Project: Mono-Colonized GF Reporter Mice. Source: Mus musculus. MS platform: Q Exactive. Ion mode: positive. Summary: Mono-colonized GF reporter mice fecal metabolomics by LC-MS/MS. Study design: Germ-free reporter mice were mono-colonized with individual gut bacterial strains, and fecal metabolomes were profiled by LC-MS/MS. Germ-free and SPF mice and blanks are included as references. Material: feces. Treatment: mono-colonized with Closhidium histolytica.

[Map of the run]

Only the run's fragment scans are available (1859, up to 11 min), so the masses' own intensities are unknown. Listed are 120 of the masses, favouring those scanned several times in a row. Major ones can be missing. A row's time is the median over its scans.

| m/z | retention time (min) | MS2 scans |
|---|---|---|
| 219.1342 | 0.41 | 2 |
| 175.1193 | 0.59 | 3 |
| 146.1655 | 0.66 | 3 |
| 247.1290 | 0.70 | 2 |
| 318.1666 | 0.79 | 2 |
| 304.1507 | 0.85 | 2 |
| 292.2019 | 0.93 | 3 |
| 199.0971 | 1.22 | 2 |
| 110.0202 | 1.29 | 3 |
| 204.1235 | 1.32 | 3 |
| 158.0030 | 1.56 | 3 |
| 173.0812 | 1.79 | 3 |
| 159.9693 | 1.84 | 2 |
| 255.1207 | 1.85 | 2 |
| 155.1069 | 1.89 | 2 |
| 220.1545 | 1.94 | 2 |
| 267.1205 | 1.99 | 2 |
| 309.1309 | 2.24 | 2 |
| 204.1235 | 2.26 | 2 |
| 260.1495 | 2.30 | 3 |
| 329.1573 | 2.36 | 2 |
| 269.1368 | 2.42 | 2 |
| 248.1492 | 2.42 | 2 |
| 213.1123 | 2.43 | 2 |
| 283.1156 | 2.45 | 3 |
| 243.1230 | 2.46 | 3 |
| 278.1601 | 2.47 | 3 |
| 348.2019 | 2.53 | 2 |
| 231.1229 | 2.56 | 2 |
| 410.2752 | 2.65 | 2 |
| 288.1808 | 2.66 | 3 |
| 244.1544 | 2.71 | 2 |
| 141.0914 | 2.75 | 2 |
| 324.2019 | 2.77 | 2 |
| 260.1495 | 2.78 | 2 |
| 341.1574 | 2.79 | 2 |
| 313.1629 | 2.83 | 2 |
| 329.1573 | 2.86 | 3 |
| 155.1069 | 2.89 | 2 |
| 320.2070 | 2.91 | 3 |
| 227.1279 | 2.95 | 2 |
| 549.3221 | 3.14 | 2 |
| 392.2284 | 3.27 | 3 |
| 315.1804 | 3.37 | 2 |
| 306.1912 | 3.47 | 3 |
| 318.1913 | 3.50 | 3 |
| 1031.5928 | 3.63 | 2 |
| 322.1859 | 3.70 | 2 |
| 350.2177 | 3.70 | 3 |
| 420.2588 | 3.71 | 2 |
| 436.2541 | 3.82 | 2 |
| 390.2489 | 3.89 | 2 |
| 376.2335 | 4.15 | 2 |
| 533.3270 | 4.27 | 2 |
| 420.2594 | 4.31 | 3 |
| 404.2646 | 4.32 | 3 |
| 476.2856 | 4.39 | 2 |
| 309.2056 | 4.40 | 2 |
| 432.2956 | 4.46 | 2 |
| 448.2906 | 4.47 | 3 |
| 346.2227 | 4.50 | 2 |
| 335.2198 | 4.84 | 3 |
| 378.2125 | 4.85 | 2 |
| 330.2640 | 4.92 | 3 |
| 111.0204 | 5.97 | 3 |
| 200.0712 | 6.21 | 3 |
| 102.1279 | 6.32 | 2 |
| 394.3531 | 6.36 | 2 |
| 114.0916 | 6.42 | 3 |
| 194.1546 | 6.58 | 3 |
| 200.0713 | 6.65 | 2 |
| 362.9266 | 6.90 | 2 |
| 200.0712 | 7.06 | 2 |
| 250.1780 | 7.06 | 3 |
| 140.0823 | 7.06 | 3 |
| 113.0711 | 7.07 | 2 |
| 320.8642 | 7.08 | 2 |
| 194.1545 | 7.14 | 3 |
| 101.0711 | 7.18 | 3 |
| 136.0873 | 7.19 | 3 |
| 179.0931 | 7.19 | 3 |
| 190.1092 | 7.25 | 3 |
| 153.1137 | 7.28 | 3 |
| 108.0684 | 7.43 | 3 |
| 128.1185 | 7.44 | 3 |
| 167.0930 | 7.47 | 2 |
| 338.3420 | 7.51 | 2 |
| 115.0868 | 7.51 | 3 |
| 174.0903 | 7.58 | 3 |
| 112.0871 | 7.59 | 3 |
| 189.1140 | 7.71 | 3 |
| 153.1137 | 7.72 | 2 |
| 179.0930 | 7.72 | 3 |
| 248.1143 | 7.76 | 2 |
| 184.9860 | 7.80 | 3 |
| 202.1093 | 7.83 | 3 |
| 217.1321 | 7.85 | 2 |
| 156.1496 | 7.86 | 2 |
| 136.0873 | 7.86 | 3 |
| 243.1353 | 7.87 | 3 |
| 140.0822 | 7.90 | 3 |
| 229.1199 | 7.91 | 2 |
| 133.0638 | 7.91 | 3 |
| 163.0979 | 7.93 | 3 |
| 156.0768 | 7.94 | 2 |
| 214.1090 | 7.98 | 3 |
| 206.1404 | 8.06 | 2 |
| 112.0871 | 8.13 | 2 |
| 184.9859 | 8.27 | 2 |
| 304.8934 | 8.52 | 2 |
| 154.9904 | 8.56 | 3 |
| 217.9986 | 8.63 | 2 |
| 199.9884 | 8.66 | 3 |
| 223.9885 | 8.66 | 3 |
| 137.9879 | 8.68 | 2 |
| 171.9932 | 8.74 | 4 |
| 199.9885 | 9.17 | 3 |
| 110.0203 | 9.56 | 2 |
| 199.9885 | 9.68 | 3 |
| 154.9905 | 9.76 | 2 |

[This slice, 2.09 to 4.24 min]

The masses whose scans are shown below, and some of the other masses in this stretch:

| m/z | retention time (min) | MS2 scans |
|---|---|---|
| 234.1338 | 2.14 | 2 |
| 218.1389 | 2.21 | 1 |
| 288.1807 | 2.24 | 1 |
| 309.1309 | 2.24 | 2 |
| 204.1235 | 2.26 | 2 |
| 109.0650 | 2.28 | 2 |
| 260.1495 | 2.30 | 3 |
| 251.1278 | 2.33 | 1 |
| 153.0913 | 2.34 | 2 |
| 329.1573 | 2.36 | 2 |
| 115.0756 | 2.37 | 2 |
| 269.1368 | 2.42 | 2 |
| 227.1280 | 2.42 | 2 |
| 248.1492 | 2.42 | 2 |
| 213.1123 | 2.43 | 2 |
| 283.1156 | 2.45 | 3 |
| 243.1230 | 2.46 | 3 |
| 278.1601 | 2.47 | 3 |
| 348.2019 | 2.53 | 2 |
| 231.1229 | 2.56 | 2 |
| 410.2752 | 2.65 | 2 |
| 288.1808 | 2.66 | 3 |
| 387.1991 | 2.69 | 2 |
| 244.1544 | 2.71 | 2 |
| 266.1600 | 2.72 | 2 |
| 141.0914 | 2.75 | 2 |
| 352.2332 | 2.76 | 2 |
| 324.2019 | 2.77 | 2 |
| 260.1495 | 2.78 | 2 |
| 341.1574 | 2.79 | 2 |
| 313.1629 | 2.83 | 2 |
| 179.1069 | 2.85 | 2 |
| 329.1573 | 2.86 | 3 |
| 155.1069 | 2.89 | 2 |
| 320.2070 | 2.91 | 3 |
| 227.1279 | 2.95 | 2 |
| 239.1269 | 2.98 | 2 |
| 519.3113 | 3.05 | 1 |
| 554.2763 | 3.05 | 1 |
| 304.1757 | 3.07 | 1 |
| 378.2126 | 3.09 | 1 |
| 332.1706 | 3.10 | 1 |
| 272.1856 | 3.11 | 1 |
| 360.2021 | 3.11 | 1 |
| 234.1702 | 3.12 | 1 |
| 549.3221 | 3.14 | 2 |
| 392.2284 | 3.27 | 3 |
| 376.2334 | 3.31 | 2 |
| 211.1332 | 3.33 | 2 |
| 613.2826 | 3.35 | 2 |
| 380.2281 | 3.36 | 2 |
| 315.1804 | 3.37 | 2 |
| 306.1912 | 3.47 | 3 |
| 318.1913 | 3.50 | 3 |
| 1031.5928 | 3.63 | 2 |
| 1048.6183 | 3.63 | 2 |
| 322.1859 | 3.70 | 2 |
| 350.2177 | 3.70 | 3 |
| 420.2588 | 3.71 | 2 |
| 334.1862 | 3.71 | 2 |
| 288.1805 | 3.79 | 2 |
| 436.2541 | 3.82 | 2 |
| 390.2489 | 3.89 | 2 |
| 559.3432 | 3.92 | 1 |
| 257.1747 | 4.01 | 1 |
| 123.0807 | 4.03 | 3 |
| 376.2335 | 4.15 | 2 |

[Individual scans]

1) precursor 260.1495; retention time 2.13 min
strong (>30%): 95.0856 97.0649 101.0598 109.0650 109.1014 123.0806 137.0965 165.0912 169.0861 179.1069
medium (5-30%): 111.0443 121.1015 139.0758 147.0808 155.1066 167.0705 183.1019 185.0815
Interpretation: Ion formula C12H22NO5+; adduct and structure open. (p = 1.00).
Annotated peaks: 185.0815 C9H13O4+ (loss of C3H9NO); 183.1019 C10H15O3+ (loss of C2H7NO2); 179.1069 C11H15O2+; 169.0861 C9H13O3+ (loss of C3H9NO2); 167.0705 C9H11O3+; 165.0912 C10H13O2+; 155.1066 C9H15O2+; 147.0808 C10H11O+; 139.0758 C8H11O2+; 137.0965 C9H13O+; 111.0443 C6H7O2+; 109.1014 C8H13+; 109.0650 C7H9O+; 101.0598 C5H9O2+; 97.0649 C6H9O+; 95.0856 C7H11+

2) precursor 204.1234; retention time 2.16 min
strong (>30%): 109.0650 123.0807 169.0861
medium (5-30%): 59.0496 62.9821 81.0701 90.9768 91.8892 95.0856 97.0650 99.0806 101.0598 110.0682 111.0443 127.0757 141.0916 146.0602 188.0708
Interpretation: Likely formula C9H14O4 ([M+NH4]+, ion C9H18NO4+). (p = 0.93).
Annotated peaks: 169.0861 C9H13O3+ (loss of H2O + NH3); 141.0916 C8H13O2+ (loss of CH5NO2); 127.0757 C7H11O2+ (loss of C2H7NO2); 111.0443 C6H7O2+; 109.0650 C7H9O+; 101.0598 C5H9O2+; 99.0806 C6H11O+; 97.0650 C6H9O+; 95.0856 C7H11+; 81.0701 C6H9+; 59.0496 C3H7O+
Structure candidates for C9H14O4 [M+NH4]+, most likely first: 3-(2,2-dimethyl-5-oxooxolan-3-yl)propanoic acid, CC1(C)OC(=O)CC1CCC(=O)O, p=0.06; 3-hydroxy-5,5-dimethyl-3-(2-oxopropyl)oxolan-2-one, CC(=O)CC1(O)CC(C)(C)OC1=O, p=0.04; not listed, p=0.90

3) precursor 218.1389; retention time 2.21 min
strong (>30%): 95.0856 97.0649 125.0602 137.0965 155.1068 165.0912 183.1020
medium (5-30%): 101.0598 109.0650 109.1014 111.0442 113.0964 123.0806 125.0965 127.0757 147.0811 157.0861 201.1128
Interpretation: Ion formula C10H20NO4+; adduct and structure open. (p = 1.00).
Annotated peaks: 201.1128 C10H17O4+ (loss of NH3); 183.1020 C10H15O3+ (loss of H2O + NH3); 165.0912 C10H13O2+ (loss of 2 H2O + NH3); 157.0861 C8H13O3+ (loss of C2H7NO); 155.1068 C9H15O2+ (loss of CH5NO2); 147.0811 C10H11O+; 137.0965 C9H13O+; 127.0757 C7H11O2+ (loss of C3H9NO2); 125.0965 C8H13O+ (loss of C2H7NO3); 125.0602 C7H9O2+; 113.0964 C7H13O+; 111.0442 C6H7O2+; 109.1014 C8H13+; 109.0650 C7H9O+; 101.0598 C5H9O2+; 97.0649 C6H9O+; 95.0856 C7H11+

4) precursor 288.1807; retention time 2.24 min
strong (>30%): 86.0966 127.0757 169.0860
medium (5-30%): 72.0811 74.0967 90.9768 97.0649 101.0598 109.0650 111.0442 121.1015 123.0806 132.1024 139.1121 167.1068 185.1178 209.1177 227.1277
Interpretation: Ion formula C14H26NO5+; adduct and structure open. (p = 0.93).
Annotated peaks: 227.1277 C12H19O4+ (loss of C2H7NO); 209.1177 C12H17O3+; 185.1178 C10H17O3+; 169.0860 C9H13O3+; 167.1068 C10H15O2+; 139.1121 C9H15O+; 127.0757 C7H11O2+; 111.0442 C6H7O2+; 109.0650 C7H9O+; 101.0598 C5H9O2+; 97.0649 C6H9O+

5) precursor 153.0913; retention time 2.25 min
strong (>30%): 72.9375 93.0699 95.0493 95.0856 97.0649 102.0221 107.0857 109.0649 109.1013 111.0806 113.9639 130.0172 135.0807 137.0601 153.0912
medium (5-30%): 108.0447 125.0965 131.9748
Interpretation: Ion formula C9H13O2+; adduct and structure open. (p = 0.99).
Annotated peaks: 153.0912 C9H13O2+ (precursor); 137.0601 C8H9O2+ (loss of CH4); 135.0807 C9H11O+ (loss of H2O); 125.0965 C8H13O+ (loss of CO); 111.0806 C7H11O+ (loss of C2H2O); 109.1013 C8H13+ (loss of CO2); 109.0649 C7H9O+ (loss of C2H4O); 107.0857 C8H11+ (loss of CH2O2); 97.0649 C6H9O+ (loss of C3H4O); 95.0856 C7H11+ (loss of C2H2O2); 95.0493 C6H7O+ (loss of C3H6O); 93.0699 C7H9+ (loss of C2H4O2)

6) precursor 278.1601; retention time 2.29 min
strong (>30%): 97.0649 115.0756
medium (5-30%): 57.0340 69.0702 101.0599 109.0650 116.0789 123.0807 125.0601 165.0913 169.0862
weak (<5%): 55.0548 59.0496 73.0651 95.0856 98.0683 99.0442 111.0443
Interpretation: Likely formula C12H20O6 ([M+NH4]+, ion C12H24NO6+). (p = 0.92).
Annotated peaks: 169.0862 C9H13O3+; 165.0913 C10H13O2+; 125.0601 C7H9O2+; 115.0756 C6H11O2+; 111.0443 C6H7O2+; 109.0650 C7H9O+; 101.0599 C5H9O2+; 97.0649 C6H9O+; 73.0651 C4H9O+; 69.0702 C5H9+; 57.0340 C3H5O+; 55.0548 C4H7+

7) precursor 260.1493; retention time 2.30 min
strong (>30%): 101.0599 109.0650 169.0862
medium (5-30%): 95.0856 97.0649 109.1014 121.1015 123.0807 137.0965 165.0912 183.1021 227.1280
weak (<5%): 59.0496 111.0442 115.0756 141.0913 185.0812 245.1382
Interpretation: Ion formula C12H22NO5+; adduct and structure open. (p = 1.00).
Annotated peaks: 185.0812 C9H13O4+ (loss of C3H9NO); 183.1021 C10H15O3+ (loss of C2H7NO2); 169.0862 C9H13O3+ (loss of C3H9NO2); 165.0912 C10H13O2+; 141.0913 C8H13O2+; 137.0965 C9H13O+; 115.0756 C6H11O2+; 111.0442 C6H7O2+; 109.1014 C8H13+; 109.0650 C7H9O+; 101.0599 C5H9O2+; 97.0649 C6H9O+; 95.0856 C7H11+

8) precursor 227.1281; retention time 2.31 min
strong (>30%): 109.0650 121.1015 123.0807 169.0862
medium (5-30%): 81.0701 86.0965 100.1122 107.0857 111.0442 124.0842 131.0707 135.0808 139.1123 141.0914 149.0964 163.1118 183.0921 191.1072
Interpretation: Level 4: C12H19O4+.
Annotated peaks: 191.1072 C12H15O2+ (loss of 2 H2O); 169.0862 C9H13O3+ (loss of C3H6O); 163.1118 C11H15O+ (loss of CH2O2 + H2O); 149.0964 C10H13O+ (loss of C2H6O3); 141.0914 C8H13O2+ (loss of C4H6O2); 139.1123 C9H15O+ (loss of C3H4O3); 135.0808 C9H11O+ (loss of C3H8O3); 131.0707 C6H11O3+ (loss of C6H8O); 111.0442 C6H7O2+; 109.0650 C7H9O+; 107.0857 C8H11+; 81.0701 C6H9+

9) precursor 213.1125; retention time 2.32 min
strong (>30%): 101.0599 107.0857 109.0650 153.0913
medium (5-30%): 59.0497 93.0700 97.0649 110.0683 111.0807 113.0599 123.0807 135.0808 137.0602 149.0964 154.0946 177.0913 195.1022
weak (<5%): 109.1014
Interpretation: Ion formula C11H17O4+; adduct and structure open. (p = 1.00).
Annotated peaks: 195.1022 C11H15O3+ (loss of H2O); 177.0913 C11H13O2+ (loss of 2 H2O); 153.0913 C9H13O2+ (loss of C2H4O2); 149.0964 C10H13O+ (loss of CH2O2 + H2O); 137.0602 C8H9O2+ (loss of C3H8O2); 135.0808 C9H11O+ (loss of C2H6O3); 113.0599 C6H9O2+; 111.0807 C7H11O+; 109.1014 C8H13+; 109.0650 C7H9O+; 107.0857 C8H11+; 101.0599 C5H9O2+; 97.0649 C6H9O+; 93.0700 C7H9+; 59.0497 C3H7O+

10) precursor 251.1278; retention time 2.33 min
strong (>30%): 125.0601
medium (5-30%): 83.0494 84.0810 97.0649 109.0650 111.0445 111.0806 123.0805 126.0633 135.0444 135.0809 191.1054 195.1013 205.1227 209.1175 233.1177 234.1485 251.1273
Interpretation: Likely formula C14H18O4 ([M+H]+, ion C14H19O4+). (p = 0.91).
Annotated peaks: 251.1273 C14H19O4+ (precursor); 233.1177 C14H17O3+ (loss of H2O); 209.1175 C12H17O3+ (loss of C2H2O); 205.1227 C13H17O2+ (loss of CH2O2); 195.1013 C11H15O3+ (loss of C3H4O); 135.0809 C9H11O+; 135.0444 C8H7O2+; 125.0601 C7H9O2+; 111.0806 C7H11O+; 111.0445 C6H7O2+; 109.0650 C7H9O+; 97.0649 C6H9O+; 83.0494 C5H7O+

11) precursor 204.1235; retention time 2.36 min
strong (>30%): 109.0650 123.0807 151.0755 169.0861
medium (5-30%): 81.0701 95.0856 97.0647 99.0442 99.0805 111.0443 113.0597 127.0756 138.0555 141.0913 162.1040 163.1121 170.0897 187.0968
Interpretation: Ion formula C9H18NO4+; adduct and structure open. (p = 1.00).
Annotated peaks: 187.0968 C9H15O4+ (loss of NH3); 169.0861 C9H13O3+ (loss of H2O + NH3); 151.0755 C9H11O2+ (loss of 2 H2O + NH3); 141.0913 C8H13O2+ (loss of CH5NO2); 127.0756 C7H11O2+ (loss of C2H7NO2); 113.0597 C6H9O2+ (loss of C3H9NO2); 111.0443 C6H7O2+; 109.0650 C7H9O+; 99.0805 C6H11O+; 99.0442 C5H7O2+; 97.0647 C6H9O+; 95.0856 C7H11+; 81.0701 C6H9+

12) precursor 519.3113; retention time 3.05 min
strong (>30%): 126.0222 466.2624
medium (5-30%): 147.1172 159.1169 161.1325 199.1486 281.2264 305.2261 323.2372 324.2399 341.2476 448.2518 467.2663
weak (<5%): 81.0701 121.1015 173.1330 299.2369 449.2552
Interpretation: Likely formula C25H43NO7S ([M+NH4]+, ion C25H47N2O7S+). (p = 0.75). Class: Steroids and steroid derivatives.
Annotated peaks: 466.2624 C25H40NO5S+ (loss of 2 H2O + NH3); 448.2518 C25H38NO4S+; 341.2476 C23H33O2+; 281.2264 C21H29+; 199.1486 C15H19+; 173.1330 C13H17+; 161.1325 C12H17+; 159.1169 C12H15+; 147.1172 C11H15+; 126.0222 C2H8NO3S+; 81.0701 C6H9+
Structure candidates for C25H43NO7S [M+NH4]+, most likely first: CC(CC(=O)NCCS(=O)(=O)O)C1CCC2C3C(O)C(O)C4CC(O)CCC4(C)C3CCC12C (in silico), p=0.10; CC(CC(=O)NCCS(=O)(=O)O)C1CCC2C3C(O)CC4CC(O)CCC4(C)C3CC(O)C12C, p=0.08; not listed, p=0.82

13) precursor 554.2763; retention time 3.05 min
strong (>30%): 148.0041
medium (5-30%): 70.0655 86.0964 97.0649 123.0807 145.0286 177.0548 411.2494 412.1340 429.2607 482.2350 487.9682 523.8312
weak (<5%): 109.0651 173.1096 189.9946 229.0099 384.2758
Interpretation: Likely formula C26H45NO8S ([M+Na]+, ion C26H45NNaO8S+). (p = 0.98). Class: Steroids and steroid derivatives.
Annotated peaks: 429.2607 C24H38NaO5+; 384.2758 C21H38NO5+; 189.9946 C7H5NNaO2S+; 177.0548 C10H9O3+; 145.0286 C9H5O2+; 109.0651 C7H9O+; 97.0649 C6H9O+; 86.0964 C5H12N+; 70.0655 C4H8N+
Structure candidates for C26H45NO8S [M+Na]+, most likely first: CC(CCC(=O)NCCS(=O)(=O)O)C1CCC2(O)C3C(O)CC4CC(O)CC(O)C4(C)C3CCC12C, p=0.07; CC(CCC(=O)NCCS(=O)(=O)O)C1CCC2C3C(O)C(O)C4CC(O)CCC4(C)C3CC(O)C12C (in silico), p=0.06; CC(CCC(=O)NCCS(=O)(=O)O)C1CCC2C3C(O)C(O)C4CC(O)C(O)CC4(C)C3CCC12C (in silico), p=0.04; not listed, p=0.83

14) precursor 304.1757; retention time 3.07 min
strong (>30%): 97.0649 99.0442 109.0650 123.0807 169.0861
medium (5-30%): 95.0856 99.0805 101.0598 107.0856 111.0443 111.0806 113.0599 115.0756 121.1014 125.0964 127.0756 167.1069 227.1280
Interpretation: Likely formula C14H22O6 ([M+NH4]+, ion C14H26NO6+). (p = 0.99).
Annotated peaks: 227.1280 C12H19O4+ (loss of C2H7NO2); 169.0861 C9H13O3+; 167.1069 C10H15O2+; 127.0756 C7H11O2+; 125.0964 C8H13O+; 115.0756 C6H11O2+; 113.0599 C6H9O2+; 111.0806 C7H11O+; 111.0443 C6H7O2+; 109.0650 C7H9O+; 107.0856 C8H11+; 101.0598 C5H9O2+; 99.0805 C6H11O+; 99.0442 C5H7O2+; 97.0649 C6H9O+; 95.0856 C7H11+

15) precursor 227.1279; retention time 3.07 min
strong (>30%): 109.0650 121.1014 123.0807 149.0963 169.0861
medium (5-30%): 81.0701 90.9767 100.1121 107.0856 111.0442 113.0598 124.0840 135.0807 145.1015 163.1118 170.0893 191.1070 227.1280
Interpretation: Ion formula C12H19O4+; adduct and structure open. (p = 1.00).
Annotated peaks: 227.1280 C12H19O4+ (precursor); 191.1070 C12H15O2+ (loss of 2 H2O); 169.0861 C9H13O3+ (loss of C3H6O); 163.1118 C11H15O+ (loss of CH2O2 + H2O); 149.0963 C10H13O+ (loss of C2H6O3); 145.1015 C11H13+; 135.0807 C9H11O+ (loss of C3H8O3); 113.0598 C6H9O2+; 111.0442 C6H7O2+; 109.0650 C7H9O+; 107.0856 C8H11+; 81.0701 C6H9+

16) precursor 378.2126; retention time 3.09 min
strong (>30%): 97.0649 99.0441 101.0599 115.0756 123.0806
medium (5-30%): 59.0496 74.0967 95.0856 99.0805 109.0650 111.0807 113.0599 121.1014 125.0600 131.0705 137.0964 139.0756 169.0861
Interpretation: Ion formula C17H32NO8+; adduct and structure open. (p = 0.95).
Annotated peaks: 169.0861 C9H13O3+; 139.0756 C8H11O2+; 137.0964 C9H13O+; 131.0705 C6H11O3+; 125.0600 C7H9O2+; 115.0756 C6H11O2+; 113.0599 C6H9O2+; 111.0807 C7H11O+; 109.0650 C7H9O+; 101.0599 C5H9O2+; 99.0805 C6H11O+; 99.0441 C5H7O2+; 97.0649 C6H9O+; 95.0856 C7H11+; 59.0496 C3H7O+

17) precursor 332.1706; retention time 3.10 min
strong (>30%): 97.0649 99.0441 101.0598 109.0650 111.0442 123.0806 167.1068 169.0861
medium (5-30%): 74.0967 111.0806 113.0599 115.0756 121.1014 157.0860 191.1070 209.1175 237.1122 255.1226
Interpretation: Ion formula C15H26NO7+; adduct and structure open. (p = 0.98).
Annotated peaks: 255.1226 C13H19O5+ (loss of C2H7NO2); 237.1122 C13H17O4+; 209.1175 C12H17O3+; 191.1070 C12H15O2+; 169.0861 C9H13O3+; 167.1068 C10H15O2+; 157.0860 C8H13O3+; 115.0756 C6H11O2+; 113.0599 C6H9O2+; 111.0806 C7H11O+; 111.0442 C6H7O2+; 109.0650 C7H9O+; 101.0598 C5H9O2+; 99.0441 C5H7O2+; 97.0649 C6H9O+

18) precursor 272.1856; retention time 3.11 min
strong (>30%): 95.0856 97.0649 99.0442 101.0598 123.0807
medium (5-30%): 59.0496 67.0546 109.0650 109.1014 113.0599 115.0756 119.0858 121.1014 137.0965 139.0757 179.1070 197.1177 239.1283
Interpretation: Ion formula probably C14H26NO4+. (p = 0.82).
Annotated peaks: 197.1177 C11H17O3+ (loss of C3H9NO); 179.1070 C11H15O2+; 139.0757 C8H11O2+; 137.0965 C9H13O+; 119.0858 C9H11+; 115.0756 C6H11O2+; 113.0599 C6H9O2+; 109.1014 C8H13+; 109.0650 C7H9O+; 101.0598 C5H9O2+; 99.0442 C5H7O2+; 97.0649 C6H9O+; 95.0856 C7H11+; 67.0546 C5H7+; 59.0496 C3H7O+

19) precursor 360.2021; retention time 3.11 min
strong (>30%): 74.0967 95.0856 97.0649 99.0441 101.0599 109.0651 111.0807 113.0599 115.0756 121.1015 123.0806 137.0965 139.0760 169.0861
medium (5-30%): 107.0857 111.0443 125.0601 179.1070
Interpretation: Ion formula C17H30NO7+; adduct and structure open. (p = 0.92).
Annotated peaks: 179.1070 C11H15O2+; 169.0861 C9H13O3+; 139.0760 C8H11O2+; 137.0965 C9H13O+; 125.0601 C7H9O2+; 115.0756 C6H11O2+; 113.0599 C6H9O2+; 111.0807 C7H11O+; 111.0443 C6H7O2+; 109.0651 C7H9O+; 107.0857 C8H11+; 101.0599 C5H9O2+; 99.0441 C5H7O2+; 97.0649 C6H9O+; 95.0856 C7H11+

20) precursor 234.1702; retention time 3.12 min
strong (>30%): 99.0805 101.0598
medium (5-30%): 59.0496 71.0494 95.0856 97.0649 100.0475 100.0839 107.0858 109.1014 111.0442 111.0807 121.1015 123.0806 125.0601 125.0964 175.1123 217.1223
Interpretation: Likely formula C11H20O4 ([M+NH4]+, ion C11H24NO4+). (p = 0.95).
Annotated peaks: 125.0964 C8H13O+; 125.0601 C7H9O2+; 111.0807 C7H11O+; 111.0442 C6H7O2+; 109.1014 C8H13+; 107.0858 C8H11+; 101.0598 C5H9O2+; 99.0805 C6H11O+; 97.0649 C6H9O+; 95.0856 C7H11+; 71.0494 C4H7O+; 59.0496 C3H7O+

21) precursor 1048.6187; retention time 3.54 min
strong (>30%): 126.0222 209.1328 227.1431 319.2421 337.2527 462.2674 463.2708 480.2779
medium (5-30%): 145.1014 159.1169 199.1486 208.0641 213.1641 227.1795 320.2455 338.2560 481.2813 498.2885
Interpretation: Ion formula C52H94N3O14S2+; adduct and structure open. This ion alone may not settle the call. (p = 0.98).
Annotated peaks: 227.1795 C17H23+; 227.1431 C16H19O+; 213.1641 C16H21+; 208.0641 C7H14NO4S+; 199.1486 C15H19+; 159.1169 C12H15+; 145.1014 C11H13+; 126.0222 C2H8NO3S+

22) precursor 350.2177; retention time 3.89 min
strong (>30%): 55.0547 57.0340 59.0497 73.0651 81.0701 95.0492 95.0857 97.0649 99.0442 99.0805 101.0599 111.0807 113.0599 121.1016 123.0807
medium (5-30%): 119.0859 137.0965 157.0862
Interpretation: Likely formula C16H28O7 ([M+NH4]+, ion C16H32NO7+). (p = 0.86).
Annotated peaks: 157.0862 C8H13O3+; 137.0965 C9H13O+; 119.0859 C9H11+; 113.0599 C6H9O2+; 111.0807 C7H11O+; 101.0599 C5H9O2+; 99.0805 C6H11O+; 99.0442 C5H7O2+; 97.0649 C6H9O+; 95.0857 C7H11+; 95.0492 C6H7O+; 81.0701 C6H9+; 73.0651 C4H9O+; 59.0497 C3H7O+; 57.0340 C3H5O+; 55.0547 C4H7+

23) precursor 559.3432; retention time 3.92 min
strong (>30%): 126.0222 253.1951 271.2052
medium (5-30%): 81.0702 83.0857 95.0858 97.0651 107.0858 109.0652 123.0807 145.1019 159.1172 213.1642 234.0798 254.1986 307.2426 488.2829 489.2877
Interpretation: Likely formula C28H47NO7S ([M+NH4]+, ion C28H51N2O7S+). (p = 0.78).
Annotated peaks: 488.2829 C28H42NO4S+; 271.2052 C19H27O+; 253.1951 C19H25+; 234.0798 C9H16NO4S+; 213.1642 C16H21+; 159.1172 C12H15+; 145.1019 C11H13+; 126.0222 C2H8NO3S+; 109.0652 C7H9O+; 107.0858 C8H11+; 97.0651 C6H9O+; 95.0858 C7H11+; 83.0857 C6H11+; 81.0702 C6H9+
Structure candidates for C28H47NO7S [M+NH4]+, most likely first: CC(C=CC(C)C1CCC2C3C(O)CC4CC(O)CCC4(C)C3CC(O)C12C)C(=O)NCCS(=O)(=O)O (in silico), p=0.17; not listed, p=0.83

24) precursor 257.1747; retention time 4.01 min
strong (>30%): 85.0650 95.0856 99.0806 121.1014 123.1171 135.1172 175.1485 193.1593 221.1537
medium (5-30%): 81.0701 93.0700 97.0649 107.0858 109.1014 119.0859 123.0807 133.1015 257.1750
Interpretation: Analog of Dodecanedioic acid (O=C(O)CCCCCCCCCCC(=O)O); mass difference +26.0157, +C2H2. Ion C14H25O4+, neutral C14H24O4. Treat the relationship as a lead only.
Annotated peaks: 257.1750 C14H25O4+ (precursor); 221.1537 C14H21O2+ (loss of 2 H2O); 193.1593 C13H21O+ (loss of CH2O2 + H2O); 175.1485 C13H19+; 135.1172 C10H15+; 133.1015 C10H13+; 123.1171 C9H15+; 119.0859 C9H11+; 109.1014 C8H13+; 107.0858 C8H11+; 99.0806 C6H11O+; 97.0649 C6H9O+; 95.0856 C7H11+; 93.0700 C7H9+; 85.0650 C5H9O+; 81.0701 C6H9+

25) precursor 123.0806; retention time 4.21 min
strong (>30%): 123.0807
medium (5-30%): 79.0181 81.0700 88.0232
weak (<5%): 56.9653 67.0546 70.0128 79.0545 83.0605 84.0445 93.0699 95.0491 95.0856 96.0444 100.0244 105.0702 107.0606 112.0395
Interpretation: Likely formula C8H10O ([M+H]+, ion C8H11O+). (p = 0.97).
Annotated peaks: 105.0702 C8H9+ (loss of H2O); 95.0856 C7H11+ (loss of CO); 95.0491 C6H7O+ (loss of C2H4); 93.0699 C7H9+ (loss of CH2O); 81.0700 C6H9+ (loss of C2H2O); 79.0545 C6H7+ (loss of C2H4O); 79.0181 C5H3O+ (loss of C3H8); 67.0546 C5H7+ (loss of C3H4O)

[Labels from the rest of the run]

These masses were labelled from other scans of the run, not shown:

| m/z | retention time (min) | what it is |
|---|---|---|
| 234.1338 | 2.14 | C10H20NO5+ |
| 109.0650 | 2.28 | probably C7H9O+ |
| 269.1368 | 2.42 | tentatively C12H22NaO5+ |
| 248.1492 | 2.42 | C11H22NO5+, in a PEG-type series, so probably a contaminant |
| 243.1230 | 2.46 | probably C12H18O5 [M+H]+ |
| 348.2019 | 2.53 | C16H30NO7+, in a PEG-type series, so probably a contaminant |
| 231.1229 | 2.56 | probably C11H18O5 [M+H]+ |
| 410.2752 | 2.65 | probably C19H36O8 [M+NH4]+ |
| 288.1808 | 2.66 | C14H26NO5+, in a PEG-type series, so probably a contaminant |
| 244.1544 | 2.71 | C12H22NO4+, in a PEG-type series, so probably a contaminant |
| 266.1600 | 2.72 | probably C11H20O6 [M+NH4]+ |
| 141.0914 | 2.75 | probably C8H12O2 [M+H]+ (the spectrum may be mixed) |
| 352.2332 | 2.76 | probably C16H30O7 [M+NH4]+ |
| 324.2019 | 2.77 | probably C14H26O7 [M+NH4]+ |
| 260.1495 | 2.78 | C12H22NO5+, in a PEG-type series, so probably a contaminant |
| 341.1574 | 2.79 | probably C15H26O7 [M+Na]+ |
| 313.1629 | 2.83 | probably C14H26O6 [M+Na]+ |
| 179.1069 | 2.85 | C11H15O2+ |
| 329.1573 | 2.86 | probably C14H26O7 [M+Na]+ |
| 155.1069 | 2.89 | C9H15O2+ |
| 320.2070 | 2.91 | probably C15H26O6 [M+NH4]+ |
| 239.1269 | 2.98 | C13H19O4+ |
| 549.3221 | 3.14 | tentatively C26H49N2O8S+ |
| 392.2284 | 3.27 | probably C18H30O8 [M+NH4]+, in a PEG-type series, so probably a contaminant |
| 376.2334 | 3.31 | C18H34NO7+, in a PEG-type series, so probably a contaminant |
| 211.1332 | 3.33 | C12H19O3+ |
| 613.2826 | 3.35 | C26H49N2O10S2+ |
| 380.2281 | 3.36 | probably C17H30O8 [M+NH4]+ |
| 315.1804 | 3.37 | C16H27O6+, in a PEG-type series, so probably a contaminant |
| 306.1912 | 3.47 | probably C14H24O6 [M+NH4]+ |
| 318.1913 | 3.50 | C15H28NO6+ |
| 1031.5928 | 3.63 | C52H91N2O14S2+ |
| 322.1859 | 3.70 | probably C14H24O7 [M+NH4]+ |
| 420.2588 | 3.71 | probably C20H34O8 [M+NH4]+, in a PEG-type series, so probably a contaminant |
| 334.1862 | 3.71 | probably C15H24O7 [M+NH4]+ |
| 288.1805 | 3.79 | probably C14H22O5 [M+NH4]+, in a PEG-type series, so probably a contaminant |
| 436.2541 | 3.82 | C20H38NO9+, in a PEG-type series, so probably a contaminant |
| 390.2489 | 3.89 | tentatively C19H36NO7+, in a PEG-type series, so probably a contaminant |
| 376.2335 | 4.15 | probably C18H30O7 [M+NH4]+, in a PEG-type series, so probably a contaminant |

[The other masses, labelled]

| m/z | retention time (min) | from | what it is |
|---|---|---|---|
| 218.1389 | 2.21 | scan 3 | C10H20NO4+, in a PEG-type series, so probably a contaminant |
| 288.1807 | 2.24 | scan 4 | C14H26NO5+, in a PEG-type series, so probably a contaminant |
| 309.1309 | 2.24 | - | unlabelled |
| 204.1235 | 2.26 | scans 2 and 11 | probably C9H14O4 [M+NH4]+, in a PEG-type series, so probably a contaminant |
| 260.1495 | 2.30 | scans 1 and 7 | C12H22NO5+, in a PEG-type series, so probably a contaminant |
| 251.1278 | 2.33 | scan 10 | probably C14H18O4 [M+H]+ |
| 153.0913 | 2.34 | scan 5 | C9H13O2+ |
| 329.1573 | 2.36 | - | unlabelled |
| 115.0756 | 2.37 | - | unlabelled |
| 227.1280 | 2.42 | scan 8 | C12H19O4+ |
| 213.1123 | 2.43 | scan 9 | C11H17O4+ |
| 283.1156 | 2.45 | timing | probably [M+Na]+ of the molecule that gives 278.1601 (C12H20O6) |
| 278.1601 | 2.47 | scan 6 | probably C12H20O6 [M+NH4]+ |
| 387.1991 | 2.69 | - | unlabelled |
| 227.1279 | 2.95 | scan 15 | C12H19O4+ |
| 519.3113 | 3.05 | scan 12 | probably C25H43NO7S [M+NH4]+ |
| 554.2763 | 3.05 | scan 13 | probably C26H45NO8S [M+Na]+ |
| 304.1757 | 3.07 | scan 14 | probably C14H22O6 [M+NH4]+, in a PEG-type series, so probably a contaminant |
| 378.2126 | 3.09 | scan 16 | C17H32NO8+ |
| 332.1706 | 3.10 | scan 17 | C15H26NO7+ |
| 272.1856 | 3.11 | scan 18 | tentatively C14H26NO4+ |
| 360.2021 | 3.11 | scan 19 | C17H30NO7+ |
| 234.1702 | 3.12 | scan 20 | probably C11H20O4 [M+NH4]+ |
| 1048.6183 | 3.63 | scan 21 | probably C52H94N3O14S2+ |
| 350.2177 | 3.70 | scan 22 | probably C16H28O7 [M+NH4]+ |
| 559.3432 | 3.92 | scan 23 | probably C28H47NO7S [M+NH4]+ |
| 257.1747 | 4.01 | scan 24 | C14H25O4+ |
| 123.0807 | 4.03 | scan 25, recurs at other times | probably C8H10O [M+H]+ (perhaps background, or a peak's tail) |

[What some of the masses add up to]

- At 2.47 min, 2 masses probably come from one molecule, C12H20O6: 278.1601 [M+NH4]+ and 283.1156 [M+Na]+.